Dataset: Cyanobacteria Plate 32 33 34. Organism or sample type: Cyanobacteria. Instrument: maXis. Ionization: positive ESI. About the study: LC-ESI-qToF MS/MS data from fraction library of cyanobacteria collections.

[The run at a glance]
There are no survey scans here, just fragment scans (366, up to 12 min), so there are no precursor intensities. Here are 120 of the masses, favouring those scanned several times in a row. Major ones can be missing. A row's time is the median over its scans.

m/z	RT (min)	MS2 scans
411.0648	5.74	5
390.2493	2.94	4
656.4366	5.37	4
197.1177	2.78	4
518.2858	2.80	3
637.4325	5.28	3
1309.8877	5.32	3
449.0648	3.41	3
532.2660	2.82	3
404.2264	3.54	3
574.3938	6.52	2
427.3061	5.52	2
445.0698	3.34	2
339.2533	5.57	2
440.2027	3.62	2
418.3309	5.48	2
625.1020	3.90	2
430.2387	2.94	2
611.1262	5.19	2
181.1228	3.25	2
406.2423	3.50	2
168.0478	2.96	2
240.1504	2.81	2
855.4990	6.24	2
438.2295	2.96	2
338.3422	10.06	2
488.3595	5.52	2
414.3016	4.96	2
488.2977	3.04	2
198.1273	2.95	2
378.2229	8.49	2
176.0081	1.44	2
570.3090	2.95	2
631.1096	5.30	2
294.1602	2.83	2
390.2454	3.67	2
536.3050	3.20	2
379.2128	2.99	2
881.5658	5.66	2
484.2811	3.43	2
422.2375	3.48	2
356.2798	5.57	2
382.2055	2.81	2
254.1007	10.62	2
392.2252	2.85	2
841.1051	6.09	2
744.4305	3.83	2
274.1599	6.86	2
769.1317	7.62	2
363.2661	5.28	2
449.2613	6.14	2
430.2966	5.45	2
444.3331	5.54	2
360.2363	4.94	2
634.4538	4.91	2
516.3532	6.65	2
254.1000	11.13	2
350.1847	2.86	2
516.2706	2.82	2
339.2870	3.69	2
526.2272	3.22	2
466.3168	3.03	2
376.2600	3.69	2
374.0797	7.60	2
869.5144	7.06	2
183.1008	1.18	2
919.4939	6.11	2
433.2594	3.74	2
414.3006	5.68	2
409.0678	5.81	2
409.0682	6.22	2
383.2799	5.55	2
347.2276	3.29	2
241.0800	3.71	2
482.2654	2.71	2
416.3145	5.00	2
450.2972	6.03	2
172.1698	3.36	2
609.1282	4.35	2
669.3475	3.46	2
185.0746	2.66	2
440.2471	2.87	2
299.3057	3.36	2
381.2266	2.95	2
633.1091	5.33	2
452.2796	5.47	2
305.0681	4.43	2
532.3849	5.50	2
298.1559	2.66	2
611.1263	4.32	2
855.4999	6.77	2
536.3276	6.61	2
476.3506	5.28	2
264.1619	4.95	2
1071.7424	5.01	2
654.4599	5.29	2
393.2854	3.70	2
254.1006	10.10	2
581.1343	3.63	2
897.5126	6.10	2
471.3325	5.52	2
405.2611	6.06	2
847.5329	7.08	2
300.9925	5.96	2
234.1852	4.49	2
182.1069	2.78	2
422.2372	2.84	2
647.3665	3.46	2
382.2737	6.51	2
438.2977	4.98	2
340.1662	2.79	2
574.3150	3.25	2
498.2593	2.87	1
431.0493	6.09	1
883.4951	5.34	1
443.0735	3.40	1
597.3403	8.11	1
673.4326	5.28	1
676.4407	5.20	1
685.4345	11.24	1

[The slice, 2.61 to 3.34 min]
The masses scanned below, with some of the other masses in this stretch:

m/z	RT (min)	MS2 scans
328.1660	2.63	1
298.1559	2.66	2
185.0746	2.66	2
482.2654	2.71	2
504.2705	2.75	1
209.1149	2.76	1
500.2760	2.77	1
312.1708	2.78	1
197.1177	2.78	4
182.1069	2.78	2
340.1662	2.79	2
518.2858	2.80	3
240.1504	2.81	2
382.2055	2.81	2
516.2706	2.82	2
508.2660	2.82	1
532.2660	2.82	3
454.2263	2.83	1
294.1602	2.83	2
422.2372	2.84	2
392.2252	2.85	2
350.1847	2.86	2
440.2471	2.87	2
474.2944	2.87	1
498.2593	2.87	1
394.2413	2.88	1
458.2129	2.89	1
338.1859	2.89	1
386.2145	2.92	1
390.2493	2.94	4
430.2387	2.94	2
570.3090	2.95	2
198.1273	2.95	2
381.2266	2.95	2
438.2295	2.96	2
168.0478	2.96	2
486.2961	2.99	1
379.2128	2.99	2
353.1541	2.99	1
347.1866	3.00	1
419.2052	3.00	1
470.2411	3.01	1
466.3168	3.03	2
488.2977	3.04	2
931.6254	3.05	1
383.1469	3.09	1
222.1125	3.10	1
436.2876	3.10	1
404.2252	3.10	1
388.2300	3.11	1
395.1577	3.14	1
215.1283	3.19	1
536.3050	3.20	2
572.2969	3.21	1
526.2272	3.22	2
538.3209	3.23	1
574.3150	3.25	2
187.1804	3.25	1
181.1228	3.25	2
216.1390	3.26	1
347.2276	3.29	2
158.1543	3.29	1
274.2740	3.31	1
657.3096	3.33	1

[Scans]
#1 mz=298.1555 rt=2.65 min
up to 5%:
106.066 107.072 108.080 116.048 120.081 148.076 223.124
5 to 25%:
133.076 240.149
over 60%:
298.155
C17H20N3O2+; most likely C17H19N3O2 as [M+H]+. No structure assigned. (p = 0.97).
Peak assignments: 106.066 C7H8N+ (C10H12N2O2 lost); 108.080 C7H10N+ (C10H10N2O2 lost); 116.048 C8H6N+ (C9H14N2O2 lost); 120.081 C8H10N+ (C9H10N2O2 lost); 133.076 C8H9N2+ (C9H11NO2 lost); 148.076 C9H10NO+ (C8H10N2O lost); 223.124 C15H15N2+ (C2H5NO2 lost); 240.149 C15H18N3+ (C2H2O2 lost); 298.155 precursor

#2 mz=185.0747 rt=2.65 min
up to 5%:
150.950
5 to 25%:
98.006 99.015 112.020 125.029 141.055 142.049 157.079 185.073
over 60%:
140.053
C8H13N2OS+; most likely C8H12N2OS as [M+H]+. No structure assigned. (p = 0.99).
Peak assignments: 98.006 C4H4NS+ (C4H9NO lost); 125.029 C6H7NS+•; 140.053 C7H10NS+ (CH3NO lost); 157.079 C7H13N2S+ (CO lost); 185.073 precursor

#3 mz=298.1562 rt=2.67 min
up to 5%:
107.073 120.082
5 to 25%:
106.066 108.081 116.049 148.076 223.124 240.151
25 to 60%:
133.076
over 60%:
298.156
C17H20N3O2+; most likely C17H19N3O2 as [M+H]+. No structure assigned. (p = 0.97).
Peak assignments: 106.066 C7H8N+ (C10H12N2O2 lost); 107.073 C7H9N+•; 108.081 C7H10N+ (C10H10N2O2 lost); 116.049 C8H6N+ (C9H14N2O2 lost); 120.082 C8H10N+ (C9H10N2O2 lost); 133.076 C8H9N2+ (C9H11NO2 lost); 148.076 C9H10NO+ (C8H10N2O lost); 223.124 C15H15N2+ (C2H5NO2 lost); 298.156 precursor

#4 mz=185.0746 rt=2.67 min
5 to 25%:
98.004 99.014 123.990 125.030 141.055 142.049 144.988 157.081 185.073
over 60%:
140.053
Neutral losses: CO to 157.081, CH3NO to 140.053. Candidate ion formulas, none certain: C8H13N2OS+ 0.24. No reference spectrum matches.

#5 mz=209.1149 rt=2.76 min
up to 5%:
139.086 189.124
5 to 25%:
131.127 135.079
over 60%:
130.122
Best ion formula, uncertain: C10H18NaO3+. Much of the strong signal is not assigned to this ion.

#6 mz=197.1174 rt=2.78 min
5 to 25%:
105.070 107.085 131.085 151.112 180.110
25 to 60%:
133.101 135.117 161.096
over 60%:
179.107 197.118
Loliolide, C11H16O3, [M+H]+, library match (level 2). SMILES CC1(C)CC(O)CC2(C)OC(=O)C=C12.
Peak assignments: 105.070 C8H9+ (C3H8O3 lost); 107.085 C8H11+ (C3H6O3 lost); 131.085 C10H11+; 133.101 C10H13+ (CH2O2 + H2O lost); 135.117 C10H15+ (CH2O3 lost); 151.112 C10H15O+ (CH2O2 lost); 161.096 C11H13O+ (2 H2O lost); 179.107 C11H15O2+ (H2O lost); 197.118 precursor

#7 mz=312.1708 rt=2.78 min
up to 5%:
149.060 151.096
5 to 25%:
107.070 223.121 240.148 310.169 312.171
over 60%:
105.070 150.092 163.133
Best ion formula, uncertain: C18H22N3O2+. (p = 0.63).
Peak assignments: 105.070 C8H9+; 149.060 C9H9O2+ (C9H13N3 lost); 150.092 C9H12NO+ (C9H10N2O lost); 240.148 C15H18N3+ (C3H4O2 lost)

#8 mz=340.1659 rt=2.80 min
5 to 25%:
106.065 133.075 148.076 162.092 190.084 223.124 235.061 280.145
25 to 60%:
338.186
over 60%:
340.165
Best ion formula, uncertain: C19H22N3O3+.

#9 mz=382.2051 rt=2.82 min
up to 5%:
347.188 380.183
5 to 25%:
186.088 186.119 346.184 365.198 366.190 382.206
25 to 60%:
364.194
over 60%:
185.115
Neutral losses: H2O to 364.194, 2 H2O to 346.184. Formula: undetermined. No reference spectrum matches.

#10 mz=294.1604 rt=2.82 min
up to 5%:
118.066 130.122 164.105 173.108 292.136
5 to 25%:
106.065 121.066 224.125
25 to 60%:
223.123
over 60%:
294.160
C18H20N3O+; most likely C18H19N3O as [M+H]+. No structure assigned. (p = 0.85).
Peak assignments: 106.065 C7H8N+ (C11H12N2O lost); 173.108 C11H13N2+ (C7H7NO lost); 223.123 C15H15N2+ (C3H5NO lost); 294.160 precursor

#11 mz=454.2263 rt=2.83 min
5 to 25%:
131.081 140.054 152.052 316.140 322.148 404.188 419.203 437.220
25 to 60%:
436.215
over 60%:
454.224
Neutral losses: H2O to 436.215. Low-mass fragments fit 131.081 C5H11N2O2+. Formula: undetermined. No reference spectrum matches.

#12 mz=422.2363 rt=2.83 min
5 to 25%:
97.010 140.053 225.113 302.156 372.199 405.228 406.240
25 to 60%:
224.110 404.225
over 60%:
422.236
Best ion formula, uncertain: C23H36NO4S+. (p = 0.55).
Peak assignments: 97.010 C5H5S+; 140.053 C7H10NS+; 224.110 C12H18NOS+ (C11H18O3 lost); 302.156 C18H24NOS+ (C5H12O3 lost); 372.199 C22H30NO2S+; 404.225 C23H34NO3S+ (H2O lost); 422.236 precursor

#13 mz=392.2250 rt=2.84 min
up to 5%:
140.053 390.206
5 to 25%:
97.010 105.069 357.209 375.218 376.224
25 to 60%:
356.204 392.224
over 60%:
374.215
C22H34NO3S+; most likely C22H33NO3S as [M+H]+. No structure assigned. (p = 0.75).
Peak assignments: 97.010 C5H5S+; 105.069 C8H9+; 140.053 C7H10NS+; 356.204 C22H30NOS+ (2 H2O lost); 374.215 C22H32NO2S+ (H2O lost); 392.224 precursor

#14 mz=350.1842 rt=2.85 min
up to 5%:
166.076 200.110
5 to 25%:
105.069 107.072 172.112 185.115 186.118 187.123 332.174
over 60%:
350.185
Neutral losses: H2O to 332.174. Low-mass fragments fit 172.112 C12H14N+. Formula: undetermined. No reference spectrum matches.

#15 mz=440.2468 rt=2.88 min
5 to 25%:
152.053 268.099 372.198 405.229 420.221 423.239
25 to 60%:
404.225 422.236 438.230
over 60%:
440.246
C23H38NO5S+; most likely C23H37NO5S as [M+H]+. No structure assigned. (p = 0.81).
Peak assignments: 152.053 C8H10NS+; 268.099 C13H18NO3S+ (C10H20O2 lost); 372.198 C22H30NO2S+; 404.225 C23H34NO3S+ (2 H2O lost); 422.236 C23H36NO4S+ (H2O lost); 440.246 precursor

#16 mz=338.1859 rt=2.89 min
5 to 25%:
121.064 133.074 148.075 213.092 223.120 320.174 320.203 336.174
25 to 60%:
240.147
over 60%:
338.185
Best ion formula, uncertain: C20H24N3O2+. A better scan would help confirm this.

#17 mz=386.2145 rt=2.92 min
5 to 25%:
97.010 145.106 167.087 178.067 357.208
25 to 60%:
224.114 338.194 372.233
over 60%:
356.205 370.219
Neutral losses: CH2O to 356.205. Formula: undetermined. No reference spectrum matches.

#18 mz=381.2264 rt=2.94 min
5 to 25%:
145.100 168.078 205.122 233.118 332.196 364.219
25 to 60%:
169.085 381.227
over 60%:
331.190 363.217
C21H33O6+; most likely C21H32O6 as [M+H]+. No structure assigned. (p = 0.92).
Peak assignments: 145.100 C11H13+; 168.078 C9H12O3+•; 169.085 C9H13O3+; 205.122 C13H17O2+ (C8H16O4 lost); 233.118 C14H17O3+ (C7H16O3 lost); 331.190 C20H27O4+; 363.217 C21H31O5+ (H2O lost); 381.227 precursor

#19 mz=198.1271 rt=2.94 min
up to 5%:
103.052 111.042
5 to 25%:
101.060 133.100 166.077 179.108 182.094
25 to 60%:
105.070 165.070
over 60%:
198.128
The ion is C14H16N+.

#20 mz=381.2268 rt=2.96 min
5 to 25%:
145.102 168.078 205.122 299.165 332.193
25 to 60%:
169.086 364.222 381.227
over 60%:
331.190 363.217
C21H33O6+; most likely C21H32O6 as [M+H]+. No structure assigned. (p = 0.92).
Peak assignments: 145.102 C11H13+; 168.078 C9H12O3+•; 169.086 C9H13O3+; 205.122 C13H17O2+ (C8H16O4 lost); 299.165 C19H23O3+; 331.190 C20H27O4+; 363.217 C21H31O5+ (H2O lost); 381.227 precursor

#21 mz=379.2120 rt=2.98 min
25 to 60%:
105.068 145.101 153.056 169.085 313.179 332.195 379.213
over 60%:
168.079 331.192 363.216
C21H31O6+; most likely C21H30O6 as [M+H]+. No structure assigned. (p = 0.73).
Peak assignments: 145.101 C11H13+; 168.079 C9H12O3+•; 169.085 C9H13O3+; 313.179 C20H25O3+; 331.192 C20H27O4+ (CH4O2 lost); 379.213 precursor

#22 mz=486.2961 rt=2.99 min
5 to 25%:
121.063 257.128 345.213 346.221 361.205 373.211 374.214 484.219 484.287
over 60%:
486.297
Best ion formula, uncertain: C27H40N3O5+. A better scan would help confirm this.

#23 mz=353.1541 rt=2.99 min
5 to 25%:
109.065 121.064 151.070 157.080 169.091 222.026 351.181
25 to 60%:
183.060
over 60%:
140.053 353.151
Low-mass fragments fit 109.065 C7H9O+. Formula: undetermined. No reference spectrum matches.

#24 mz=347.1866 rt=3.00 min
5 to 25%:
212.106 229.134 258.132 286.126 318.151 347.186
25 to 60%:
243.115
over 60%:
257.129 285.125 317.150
Best ion formula, uncertain: C20H27O5+. A better scan would help confirm this. Much of the strong signal is not assigned to this ion.

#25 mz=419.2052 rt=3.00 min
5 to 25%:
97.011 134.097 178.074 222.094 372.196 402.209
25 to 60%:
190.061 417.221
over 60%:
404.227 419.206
Best ion formula, uncertain: C21H32NaO7+. Another ion of the same compound would help confirm this. Much of the strong signal is not assigned to this ion.

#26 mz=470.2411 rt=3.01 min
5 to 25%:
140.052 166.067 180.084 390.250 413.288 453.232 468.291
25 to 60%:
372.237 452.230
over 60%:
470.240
Neutral losses: H2O to 452.230. Formula: undetermined. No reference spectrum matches.

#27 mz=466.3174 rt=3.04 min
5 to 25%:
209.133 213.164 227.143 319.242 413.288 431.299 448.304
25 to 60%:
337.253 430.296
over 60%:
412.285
Level 2: glycocholic acid | C26H43NO6 | [M+H]+ | CC(CCC(=O)NCC(=O)O)C1CCC2C3C(O)CC4CC(O)CCC4(C)C3CC(O)C12C. Class: Lipids and lipid-like molecules > Steroids and steroid derivatives.
Peak assignments: 209.133 C16H17+; 213.164 C16H21+; 227.143 C16H19O+; 319.242 C24H31+; 337.253 C24H33O+; 412.285 C26H38NO3+ (3 H2O lost); 430.296 C26H40NO4+ (2 H2O lost); 448.304 C26H42NO5+ (H2O lost)

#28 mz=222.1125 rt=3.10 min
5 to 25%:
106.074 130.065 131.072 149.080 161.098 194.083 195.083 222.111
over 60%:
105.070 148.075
Best ion formula, uncertain: C12H16NO3+. The call may need more than this one scan. (p = 0.76).
Peak assignments: 105.070 C8H9+ (C4H7NO3 lost); 130.065 C9H8N+ (C3H8O3 lost); 148.075 C9H10NO+ (C3H6O2 lost); 222.111 precursor
Chance of each structure for C12H15NO3 [M+H]+: methyl 3-oxo-3-(2-phenylethylamino)propanoate, COC(=O)CC(=O)NCCc1ccccc1: 13%; O=C(O)CCC(=O)NCCc1ccccc1: 3%; other: 84%

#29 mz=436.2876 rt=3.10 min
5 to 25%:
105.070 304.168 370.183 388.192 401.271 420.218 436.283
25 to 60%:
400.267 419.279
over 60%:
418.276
Neutral losses: H2O to 418.276, 2 H2O to 400.267. Low-mass fragments fit 105.070 C8H9+. Formula: undetermined. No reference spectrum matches.

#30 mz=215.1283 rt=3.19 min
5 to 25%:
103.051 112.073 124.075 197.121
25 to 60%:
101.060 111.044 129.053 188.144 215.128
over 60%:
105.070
Best ion formula, uncertain: C11H19O4+. The call may need more than this one scan. (p = 0.83).
Peak assignments: 101.060 C5H9O2+ (C6H10O2 lost); 105.070 C8H9+; 111.044 C6H7O2+ (C5H12O2 lost); 215.128 precursor
Chance of each structure for C11H18O4 [M+H]+: 1,7-dioxacyclotridecane-8,13-dione, O=C1CCCCC(=O)OCCCCCO1: 12%; 3,3-dimethyl-1,5-dioxacycloundecane-6,11-dione, CC1(C)COC(=O)CCCCC(=O)OC1: 10%; C=CCCCOC(=O)CCCCC(=O)O (in silico): 3%; other: 75%

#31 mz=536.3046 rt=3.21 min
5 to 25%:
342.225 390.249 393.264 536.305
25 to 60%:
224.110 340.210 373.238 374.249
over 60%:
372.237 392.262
Neutral losses: C6H10O5 to 374.249. Candidate ion formulas, none certain: C29H46NO6S+ 0.48. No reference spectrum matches.

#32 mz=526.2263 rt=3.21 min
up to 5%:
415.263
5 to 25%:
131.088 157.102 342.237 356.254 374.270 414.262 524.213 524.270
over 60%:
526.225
Low-mass fragments fit 157.102 C12H13+. Formula: undetermined. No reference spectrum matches.

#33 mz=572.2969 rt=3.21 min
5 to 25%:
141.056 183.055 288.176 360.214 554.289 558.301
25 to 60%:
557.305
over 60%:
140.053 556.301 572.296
Formula: undetermined. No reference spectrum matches.

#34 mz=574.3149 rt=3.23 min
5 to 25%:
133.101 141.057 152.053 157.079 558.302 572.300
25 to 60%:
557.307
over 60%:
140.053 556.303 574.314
Neutral losses: H2O to 556.303. Low-mass fragments fit 133.101 C10H13+. Candidate ion formulas, none certain: C27H48N3O8S+ 0.21. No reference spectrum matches.

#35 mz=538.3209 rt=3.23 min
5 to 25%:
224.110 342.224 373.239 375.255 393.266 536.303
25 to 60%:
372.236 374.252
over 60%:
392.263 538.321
Neutral losses: C6H10O4 to 392.263. Candidate ion formulas, none certain: C29H48NO6S+ 0.62. Under C29H48NO6S+: assigned product ions: 392.263 C23H38NO2S+, 342.224 C22H32NS+, 224.110 C12H18NOS+. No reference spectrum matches.

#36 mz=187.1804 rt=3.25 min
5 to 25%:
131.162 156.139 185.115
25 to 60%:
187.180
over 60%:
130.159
C10H23N2O+; most likely C10H22N2O as [M+H]+. No structure assigned. (p = 0.97). Likely class: Organic carbonic acids and derivatives.
Peak assignments: 130.159 C8H20N+ (C2H3NO lost); 156.139 C9H18NO+ (CH5N lost); 187.180 precursor
Chance of each structure for C10H22N2O [M+H]+: 1,1-dibutyl-3-methylurea, CCCCN(CCCC)C(=O)NC: 14%; other: 86%

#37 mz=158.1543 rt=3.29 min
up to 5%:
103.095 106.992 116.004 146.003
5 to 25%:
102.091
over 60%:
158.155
C9H20NO+; most likely C9H19NO as [M+H]+. No structure assigned. (p = 0.92).
Peak assignments: 102.091 C5H12NO+ (C4H8 lost); 158.155 precursor

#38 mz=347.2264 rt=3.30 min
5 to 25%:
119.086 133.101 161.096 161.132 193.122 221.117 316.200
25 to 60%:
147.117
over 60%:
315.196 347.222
Low-mass fragments fit 161.132 C12H17+, 147.117 C11H15+, 133.101 C10H13+, 119.086 C9H11+. Formula: undetermined. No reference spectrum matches.

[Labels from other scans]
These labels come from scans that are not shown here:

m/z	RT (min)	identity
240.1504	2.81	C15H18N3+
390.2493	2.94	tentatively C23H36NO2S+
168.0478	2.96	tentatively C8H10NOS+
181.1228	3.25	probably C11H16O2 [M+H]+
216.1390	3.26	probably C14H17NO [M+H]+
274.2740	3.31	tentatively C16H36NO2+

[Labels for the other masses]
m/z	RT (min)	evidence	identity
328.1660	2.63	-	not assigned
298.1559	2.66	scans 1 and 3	probably C17H19N3O2 [M+H]+
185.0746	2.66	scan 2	probably C8H12N2OS [M+H]+
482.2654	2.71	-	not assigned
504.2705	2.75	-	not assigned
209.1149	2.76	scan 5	tentatively C10H18NaO3+ (the spectrum may be mixed)
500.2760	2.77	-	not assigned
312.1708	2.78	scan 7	tentatively C18H22N3O2+
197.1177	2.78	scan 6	putatively Loliolide, C11H16O3 [M+H]+
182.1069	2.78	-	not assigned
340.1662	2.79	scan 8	tentatively C19H22N3O3+
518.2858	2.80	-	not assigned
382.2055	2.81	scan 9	not assigned
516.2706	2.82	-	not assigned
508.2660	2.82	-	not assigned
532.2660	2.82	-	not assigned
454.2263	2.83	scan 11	not assigned
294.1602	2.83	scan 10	probably C18H19N3O [M+H]+
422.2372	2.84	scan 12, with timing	probably [M+H-H2O]+ of the molecule that gives 440.2471 (C23H37NO5S)
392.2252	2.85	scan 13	probably C22H33NO3S [M+H]+
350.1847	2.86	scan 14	not assigned
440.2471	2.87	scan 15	probably C23H37NO5S [M+H]+
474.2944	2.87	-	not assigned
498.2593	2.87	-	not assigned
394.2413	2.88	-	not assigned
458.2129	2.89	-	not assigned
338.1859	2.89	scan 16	tentatively C20H24N3O2+
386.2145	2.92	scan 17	not assigned
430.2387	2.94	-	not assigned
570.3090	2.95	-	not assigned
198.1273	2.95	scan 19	probably C14H16N+
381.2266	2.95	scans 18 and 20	probably C21H32O6 [M+H]+
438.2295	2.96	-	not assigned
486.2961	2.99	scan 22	tentatively C27H40N3O5+
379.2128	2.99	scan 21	probably C21H30O6 [M+H]+
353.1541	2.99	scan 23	not assigned
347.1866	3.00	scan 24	tentatively C20H27O5+ (the spectrum may be mixed)
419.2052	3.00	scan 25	tentatively C21H32NaO7+ (the spectrum may be mixed)
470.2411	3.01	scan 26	not assigned
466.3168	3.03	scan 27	putatively glycocholic acid, C26H43NO6 [M+H]+
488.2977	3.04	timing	probably [M+Na]+ of the molecule that gives 466.3168 (putatively glycocholic acid)
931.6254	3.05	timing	probably [2M+H]+ of the molecule that gives 466.3168 (putatively glycocholic acid)
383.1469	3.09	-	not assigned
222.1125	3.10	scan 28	tentatively C12H16NO3+
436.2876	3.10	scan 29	not assigned
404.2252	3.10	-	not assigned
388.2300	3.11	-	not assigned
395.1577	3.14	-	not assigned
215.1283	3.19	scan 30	tentatively C11H19O4+
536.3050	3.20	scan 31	not assigned
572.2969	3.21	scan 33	not assigned
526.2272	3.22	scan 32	not assigned
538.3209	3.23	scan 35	not assigned
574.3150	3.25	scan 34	not assigned
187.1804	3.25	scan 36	probably C10H22N2O [M+H]+
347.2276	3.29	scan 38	not assigned
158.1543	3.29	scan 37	probably C9H19NO [M+H]+
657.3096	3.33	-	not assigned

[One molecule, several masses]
- At 2.87 min, 2 masses probably come from one molecule, C23H37NO5S: 440.2471 [M+H]+ and 422.2372 [M+H-H2O]+.
- At 3.03 min, 3 masses probably come from one molecule, putatively glycocholic acid (C26H43NO6): 466.3168 [M+H]+, 488.2977 [M+Na]+ and 931.6254 [2M+H]+.